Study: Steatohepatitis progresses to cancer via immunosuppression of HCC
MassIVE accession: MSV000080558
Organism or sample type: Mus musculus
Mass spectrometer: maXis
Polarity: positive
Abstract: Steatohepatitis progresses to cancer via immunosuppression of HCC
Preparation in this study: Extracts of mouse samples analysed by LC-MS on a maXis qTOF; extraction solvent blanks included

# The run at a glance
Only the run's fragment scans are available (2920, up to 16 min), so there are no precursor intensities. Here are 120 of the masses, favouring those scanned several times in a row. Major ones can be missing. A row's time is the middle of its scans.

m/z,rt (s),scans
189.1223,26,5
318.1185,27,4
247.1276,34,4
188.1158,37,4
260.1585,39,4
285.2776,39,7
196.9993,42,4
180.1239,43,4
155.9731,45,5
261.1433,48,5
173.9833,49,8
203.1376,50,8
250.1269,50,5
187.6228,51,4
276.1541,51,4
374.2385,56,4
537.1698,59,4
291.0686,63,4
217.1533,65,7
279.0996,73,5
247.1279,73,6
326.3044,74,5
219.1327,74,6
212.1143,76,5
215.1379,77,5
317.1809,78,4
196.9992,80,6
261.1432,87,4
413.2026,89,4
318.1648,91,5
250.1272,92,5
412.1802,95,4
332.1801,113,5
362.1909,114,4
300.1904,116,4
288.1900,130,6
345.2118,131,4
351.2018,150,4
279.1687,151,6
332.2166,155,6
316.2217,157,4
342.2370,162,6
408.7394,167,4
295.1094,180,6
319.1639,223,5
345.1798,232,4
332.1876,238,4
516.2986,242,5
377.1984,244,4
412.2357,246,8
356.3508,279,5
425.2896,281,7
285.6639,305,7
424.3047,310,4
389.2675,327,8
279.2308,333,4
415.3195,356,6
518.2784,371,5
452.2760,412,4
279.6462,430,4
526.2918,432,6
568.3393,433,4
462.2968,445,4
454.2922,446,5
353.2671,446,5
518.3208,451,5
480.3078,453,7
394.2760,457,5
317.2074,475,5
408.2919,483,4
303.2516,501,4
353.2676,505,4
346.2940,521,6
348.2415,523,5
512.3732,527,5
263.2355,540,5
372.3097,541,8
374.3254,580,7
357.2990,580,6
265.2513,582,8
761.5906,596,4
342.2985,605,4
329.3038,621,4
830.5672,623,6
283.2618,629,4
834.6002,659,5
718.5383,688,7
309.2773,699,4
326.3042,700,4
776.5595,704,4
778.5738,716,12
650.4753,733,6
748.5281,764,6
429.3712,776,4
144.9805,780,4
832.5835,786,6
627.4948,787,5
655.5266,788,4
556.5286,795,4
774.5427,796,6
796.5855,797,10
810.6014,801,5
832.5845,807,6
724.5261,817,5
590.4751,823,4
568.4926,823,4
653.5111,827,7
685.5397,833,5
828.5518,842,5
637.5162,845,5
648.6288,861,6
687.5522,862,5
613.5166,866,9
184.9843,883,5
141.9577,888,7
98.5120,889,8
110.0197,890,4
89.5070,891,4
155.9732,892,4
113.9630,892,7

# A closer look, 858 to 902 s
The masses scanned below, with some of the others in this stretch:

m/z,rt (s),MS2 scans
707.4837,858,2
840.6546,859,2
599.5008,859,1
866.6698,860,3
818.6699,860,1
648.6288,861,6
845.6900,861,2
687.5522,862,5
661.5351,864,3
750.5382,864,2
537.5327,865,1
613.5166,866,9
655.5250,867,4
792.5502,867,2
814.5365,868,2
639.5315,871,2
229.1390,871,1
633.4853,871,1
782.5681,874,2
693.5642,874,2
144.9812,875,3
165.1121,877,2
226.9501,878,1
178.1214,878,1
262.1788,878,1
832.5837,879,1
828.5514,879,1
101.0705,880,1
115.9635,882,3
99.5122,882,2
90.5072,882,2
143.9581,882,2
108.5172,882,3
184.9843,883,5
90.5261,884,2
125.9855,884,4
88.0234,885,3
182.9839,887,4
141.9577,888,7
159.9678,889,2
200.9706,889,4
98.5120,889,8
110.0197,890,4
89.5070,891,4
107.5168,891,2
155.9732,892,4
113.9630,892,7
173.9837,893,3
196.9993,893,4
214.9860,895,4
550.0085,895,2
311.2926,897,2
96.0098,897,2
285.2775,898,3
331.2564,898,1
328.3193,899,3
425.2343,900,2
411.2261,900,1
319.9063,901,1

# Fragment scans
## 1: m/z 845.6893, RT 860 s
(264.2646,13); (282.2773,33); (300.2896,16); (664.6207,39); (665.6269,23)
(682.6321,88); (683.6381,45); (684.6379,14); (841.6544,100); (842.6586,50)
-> Ion formula probably C48H94NO10+. The selected precursor is its M+1 isotope peak. Estimated probability 0.82.

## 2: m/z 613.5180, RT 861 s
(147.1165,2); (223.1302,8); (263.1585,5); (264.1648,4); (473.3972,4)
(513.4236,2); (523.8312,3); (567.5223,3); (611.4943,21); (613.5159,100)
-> Ion formula probably C40H69O4+. This scan alone may not settle the call.

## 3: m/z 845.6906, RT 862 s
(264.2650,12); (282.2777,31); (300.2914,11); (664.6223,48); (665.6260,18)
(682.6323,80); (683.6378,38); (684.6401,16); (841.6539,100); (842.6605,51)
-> Ion formula probably C48H94NO10+. The selected precursor is its M+1 isotope peak. Estimated probability 0.82.

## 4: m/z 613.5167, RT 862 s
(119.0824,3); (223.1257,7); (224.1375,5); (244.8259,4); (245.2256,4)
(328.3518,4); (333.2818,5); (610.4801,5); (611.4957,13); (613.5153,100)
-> Ion formula probably C40H69O4+. This scan alone may not settle the call.

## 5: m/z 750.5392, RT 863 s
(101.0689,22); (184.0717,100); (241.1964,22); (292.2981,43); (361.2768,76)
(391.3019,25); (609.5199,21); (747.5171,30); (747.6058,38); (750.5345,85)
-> The ion is C43H77NO7P+. This scan alone may not settle the call. Estimated probability 0.93.
Annotated peaks:
- 184.0717: C5H15NO4P+
- 292.2981: C20H38N+
- 750.5345: precursor

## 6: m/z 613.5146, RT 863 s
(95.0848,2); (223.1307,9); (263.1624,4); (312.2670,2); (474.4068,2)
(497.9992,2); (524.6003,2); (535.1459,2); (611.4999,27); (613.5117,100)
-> Ion formula probably C40H69O4+. This scan alone may not settle the call.

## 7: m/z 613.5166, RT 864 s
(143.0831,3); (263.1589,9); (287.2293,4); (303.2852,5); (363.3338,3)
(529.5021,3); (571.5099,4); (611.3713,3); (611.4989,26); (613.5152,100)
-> Ion formula probably C40H69O4+. This scan alone may not settle the call.

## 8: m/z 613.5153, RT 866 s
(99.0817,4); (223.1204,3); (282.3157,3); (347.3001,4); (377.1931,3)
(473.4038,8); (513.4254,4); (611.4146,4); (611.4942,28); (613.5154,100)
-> Ion formula probably C40H69O4+. This scan alone may not settle the call.

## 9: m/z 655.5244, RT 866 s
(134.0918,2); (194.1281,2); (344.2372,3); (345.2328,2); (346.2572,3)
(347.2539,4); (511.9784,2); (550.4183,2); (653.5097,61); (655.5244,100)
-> Ion formula probably C40H72NaO5+. This scan alone may not settle the call.

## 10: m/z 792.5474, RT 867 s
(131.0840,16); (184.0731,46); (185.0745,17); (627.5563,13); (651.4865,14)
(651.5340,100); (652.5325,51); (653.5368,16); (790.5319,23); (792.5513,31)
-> Ion formula probably C45H79NO8P+. Estimated probability 0.85. Class: Glycerophospholipids.
Annotated peaks:
- 131.0840: C10H11+
- 651.5340: C43H71O4+
- 792.5513: precursor

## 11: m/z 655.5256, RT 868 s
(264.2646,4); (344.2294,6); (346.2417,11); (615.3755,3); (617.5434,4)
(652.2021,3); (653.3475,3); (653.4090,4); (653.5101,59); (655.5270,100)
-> Ion formula probably C40H72NaO5+. This scan alone may not settle the call.

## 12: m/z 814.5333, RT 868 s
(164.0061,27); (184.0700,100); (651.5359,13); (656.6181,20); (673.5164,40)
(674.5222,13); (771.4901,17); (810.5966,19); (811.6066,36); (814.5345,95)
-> Ion formula probably C45H78NNaO8P+. Estimated probability 0.58.
Annotated peaks:
- 164.0061: C2H8NNaO4P+
- 651.5359: C43H71O4+
- 771.4901: C43H73NaO8P+
- 814.5345: precursor

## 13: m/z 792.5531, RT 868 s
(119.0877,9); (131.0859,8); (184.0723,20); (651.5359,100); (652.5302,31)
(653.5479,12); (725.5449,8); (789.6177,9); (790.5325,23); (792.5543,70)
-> The ion is C45H79NO8P+. Estimated probability 0.98.
Annotated peaks:
- 131.0859: C10H11+
- 184.0723: C5H15NO4P+
- 651.5359: C43H71O4+
- 653.5479: C43H73O4+
- 725.5449: C42H78O7P+
- 792.5543: precursor

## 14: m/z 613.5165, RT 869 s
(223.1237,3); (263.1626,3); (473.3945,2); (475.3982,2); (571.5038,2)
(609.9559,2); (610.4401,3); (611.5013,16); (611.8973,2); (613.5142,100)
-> Ion formula probably C40H69O4+. This scan alone may not settle the call.

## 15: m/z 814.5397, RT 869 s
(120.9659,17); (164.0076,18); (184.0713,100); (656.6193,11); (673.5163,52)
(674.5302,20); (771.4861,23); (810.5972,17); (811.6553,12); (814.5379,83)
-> The ion is C45H78NNaO8P+. Estimated probability 0.95. Class: Glycerophospholipids. Another ion of the same compound would help confirm this.
Annotated peaks:
- 164.0076: C2H8NNaO4P+
- 771.4861: C43H73NaO8P+
- 814.5379: precursor

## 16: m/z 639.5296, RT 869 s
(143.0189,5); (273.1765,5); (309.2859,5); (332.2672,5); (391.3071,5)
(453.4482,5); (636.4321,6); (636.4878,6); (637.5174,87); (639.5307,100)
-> Ion formula probably C40H72NaO4+. Another ion of the same compound would help confirm this.

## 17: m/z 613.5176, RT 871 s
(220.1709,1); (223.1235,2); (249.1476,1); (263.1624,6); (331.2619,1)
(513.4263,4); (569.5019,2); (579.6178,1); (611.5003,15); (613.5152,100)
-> Ion formula probably C40H69O4+.

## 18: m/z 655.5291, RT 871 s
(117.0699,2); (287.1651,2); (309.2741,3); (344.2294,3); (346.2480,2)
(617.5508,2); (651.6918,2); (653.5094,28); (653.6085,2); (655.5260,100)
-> Ion formula probably C40H72NaO5+. This scan alone may not settle the call.

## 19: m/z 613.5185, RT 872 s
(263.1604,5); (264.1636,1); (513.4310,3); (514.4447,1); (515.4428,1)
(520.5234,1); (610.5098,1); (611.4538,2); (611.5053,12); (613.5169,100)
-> Ion formula probably C40H69O4+. This scan alone may not settle the call.

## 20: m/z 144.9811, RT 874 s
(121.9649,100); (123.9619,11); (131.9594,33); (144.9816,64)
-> Likely inorganic or metal-containing ion. Estimated probability 0.80.

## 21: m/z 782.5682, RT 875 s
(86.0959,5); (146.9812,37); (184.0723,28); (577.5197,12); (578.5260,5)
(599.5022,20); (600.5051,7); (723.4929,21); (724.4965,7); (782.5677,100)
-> Ion C42H82NNaO8P+, likely [M+Na]+ of C42H82NO8P; structure open. Estimated probability 0.94. Class: Glycerophospholipids.
Annotated peaks:
- 86.0959: C5H12N+
- 146.9812: C2H5NaO4P+
- 577.5197: C37H69O4+
- 723.4929: C39H73NaO8P+
- 782.5677: precursor

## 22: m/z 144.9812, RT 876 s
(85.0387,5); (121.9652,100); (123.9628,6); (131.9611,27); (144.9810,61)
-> Likely inorganic or metal-containing ion. Estimated probability 0.80.

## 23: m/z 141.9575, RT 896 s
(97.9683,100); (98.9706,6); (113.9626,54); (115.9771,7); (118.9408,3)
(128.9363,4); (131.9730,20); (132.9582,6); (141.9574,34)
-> Likely inorganic or metal-containing ion. Estimated probability 0.80.

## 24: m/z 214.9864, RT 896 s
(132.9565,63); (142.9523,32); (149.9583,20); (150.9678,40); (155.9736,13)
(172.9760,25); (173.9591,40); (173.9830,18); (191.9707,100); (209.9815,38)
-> Likely inorganic or metal-containing ion. Estimated probability 0.80.

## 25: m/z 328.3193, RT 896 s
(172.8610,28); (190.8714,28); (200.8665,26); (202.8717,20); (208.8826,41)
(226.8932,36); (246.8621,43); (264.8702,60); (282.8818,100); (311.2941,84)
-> Ion formula probably C20H42NO2+. Some main peaks are unassigned, so the spectrum may be mixed.

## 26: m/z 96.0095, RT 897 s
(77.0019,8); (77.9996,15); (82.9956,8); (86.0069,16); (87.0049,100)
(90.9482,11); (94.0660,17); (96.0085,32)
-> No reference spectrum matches. Formula: undetermined. Neutral losses: H2O to 77.9996.

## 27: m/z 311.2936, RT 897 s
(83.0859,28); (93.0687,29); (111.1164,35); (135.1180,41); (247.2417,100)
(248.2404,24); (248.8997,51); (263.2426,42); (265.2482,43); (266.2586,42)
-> Likely the lipid FA 18:1 ethyl ester (C20H38O2, [M+H]+).

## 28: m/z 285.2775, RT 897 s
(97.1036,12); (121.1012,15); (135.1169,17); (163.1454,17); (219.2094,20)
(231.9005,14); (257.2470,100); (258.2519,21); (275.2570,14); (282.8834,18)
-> Tentatively ethyl hexadecanoate, CCCCCCCCCCCCCCCC(=O)OCC or a related isomer (C18H36O2, [M+H]+). Estimated probability 0.58.
Annotated peaks:
- 121.1012: C9H13+
- 135.1169: C10H15+
- 219.2094: C16H27+
- 257.2470: C16H33O2+

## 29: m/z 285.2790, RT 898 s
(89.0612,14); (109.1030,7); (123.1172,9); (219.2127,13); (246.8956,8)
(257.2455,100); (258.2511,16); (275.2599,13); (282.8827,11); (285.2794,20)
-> Tentatively ethyl hexadecanoate, CCCCCCCCCCCCCCCC(=O)OCC or a related isomer (C18H36O2, [M+H]+). Estimated probability 0.58. Class: Fatty Acyls.
Annotated peaks:
- 123.1172: C9H15+
- 257.2455: C16H33O2+
- 285.2794: precursor

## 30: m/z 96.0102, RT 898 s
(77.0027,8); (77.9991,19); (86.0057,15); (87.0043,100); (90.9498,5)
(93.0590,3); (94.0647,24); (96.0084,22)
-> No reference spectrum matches. Formula: undetermined. Neutral losses: H2O to 77.9991.

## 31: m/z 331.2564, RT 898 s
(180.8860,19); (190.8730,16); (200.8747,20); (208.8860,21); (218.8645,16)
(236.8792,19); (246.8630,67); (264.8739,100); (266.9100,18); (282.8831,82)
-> Ion formula probably C20H36NaO2+. Another ion of the same compound would help confirm this. Some main peaks are unassigned, so the spectrum may be mixed.

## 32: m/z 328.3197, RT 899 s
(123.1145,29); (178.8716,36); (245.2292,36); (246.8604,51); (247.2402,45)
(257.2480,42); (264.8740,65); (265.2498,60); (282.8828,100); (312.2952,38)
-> Ion formula probably C20H42NO2+. Some main peaks are unassigned, so the spectrum may be mixed.

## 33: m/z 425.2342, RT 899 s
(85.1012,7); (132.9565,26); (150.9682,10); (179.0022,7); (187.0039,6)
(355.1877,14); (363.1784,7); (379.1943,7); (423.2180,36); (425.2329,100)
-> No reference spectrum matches. Formula: undetermined. Neutral losses: C2H6O to 379.1943. Fragments with one fitting formula: 85.1012 C6H13+.

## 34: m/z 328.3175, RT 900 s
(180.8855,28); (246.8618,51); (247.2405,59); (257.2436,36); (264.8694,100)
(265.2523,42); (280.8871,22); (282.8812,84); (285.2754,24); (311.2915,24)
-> Ion formula probably C20H42NO2+. This scan alone may not settle the call. Some main peaks are unassigned, so the spectrum may be mixed.

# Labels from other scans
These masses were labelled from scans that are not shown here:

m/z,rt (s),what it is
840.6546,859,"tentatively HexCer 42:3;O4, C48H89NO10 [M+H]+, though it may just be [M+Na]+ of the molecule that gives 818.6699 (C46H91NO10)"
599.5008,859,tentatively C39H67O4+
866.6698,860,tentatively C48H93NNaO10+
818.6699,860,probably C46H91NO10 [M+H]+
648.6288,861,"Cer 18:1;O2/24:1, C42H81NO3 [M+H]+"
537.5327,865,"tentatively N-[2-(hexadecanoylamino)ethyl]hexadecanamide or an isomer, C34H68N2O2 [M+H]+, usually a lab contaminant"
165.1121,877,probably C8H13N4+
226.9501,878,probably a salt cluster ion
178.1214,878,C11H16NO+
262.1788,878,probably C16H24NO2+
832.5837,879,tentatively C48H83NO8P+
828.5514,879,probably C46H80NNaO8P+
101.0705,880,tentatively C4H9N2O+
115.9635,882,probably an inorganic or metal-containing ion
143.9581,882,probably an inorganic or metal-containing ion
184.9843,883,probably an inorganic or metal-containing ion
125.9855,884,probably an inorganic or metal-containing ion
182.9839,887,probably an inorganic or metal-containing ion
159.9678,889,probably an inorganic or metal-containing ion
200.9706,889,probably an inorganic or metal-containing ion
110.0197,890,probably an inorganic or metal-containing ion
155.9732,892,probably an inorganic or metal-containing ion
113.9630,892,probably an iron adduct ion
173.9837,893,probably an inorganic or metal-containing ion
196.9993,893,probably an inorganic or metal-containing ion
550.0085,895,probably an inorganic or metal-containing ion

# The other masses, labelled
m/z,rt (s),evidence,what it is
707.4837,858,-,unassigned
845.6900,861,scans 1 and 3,perhaps an isotope peak of C48H94NO10+
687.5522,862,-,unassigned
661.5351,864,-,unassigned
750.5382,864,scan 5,probably C43H77NO7P+
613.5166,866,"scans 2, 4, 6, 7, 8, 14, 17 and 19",tentatively C40H69O4+
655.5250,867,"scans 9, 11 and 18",tentatively C40H72NaO5+
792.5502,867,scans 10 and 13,tentatively C45H79NO8P+
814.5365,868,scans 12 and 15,tentatively C45H78NNaO8P+
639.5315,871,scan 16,tentatively C40H72NaO4+
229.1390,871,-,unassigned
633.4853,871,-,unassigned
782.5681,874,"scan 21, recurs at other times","probably C42H82NO8P [M+Na]+ (perhaps background, or a peak's tail)"
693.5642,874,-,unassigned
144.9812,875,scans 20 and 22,probably an inorganic or metal-containing ion
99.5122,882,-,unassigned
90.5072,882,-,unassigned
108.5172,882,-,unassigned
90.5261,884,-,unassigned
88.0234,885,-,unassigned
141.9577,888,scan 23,probably an inorganic or metal-containing ion
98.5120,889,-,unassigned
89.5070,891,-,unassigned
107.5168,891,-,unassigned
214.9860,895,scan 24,probably an inorganic or metal-containing ion
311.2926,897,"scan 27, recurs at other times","likely FA 18:1 ethyl ester, C20H38O2 [M+H]+ (perhaps background, or a peak's tail)"
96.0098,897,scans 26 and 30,unassigned
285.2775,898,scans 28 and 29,"tentatively ethyl hexadecanoate or an isomer, C18H36O2 [M+H]+"
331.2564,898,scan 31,tentatively C20H36NaO2+ (the spectrum may be mixed)
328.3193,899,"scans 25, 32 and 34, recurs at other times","tentatively C20H42NO2+ (the spectrum may be mixed) (perhaps background, or a peak's tail)"
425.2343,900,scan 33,unassigned
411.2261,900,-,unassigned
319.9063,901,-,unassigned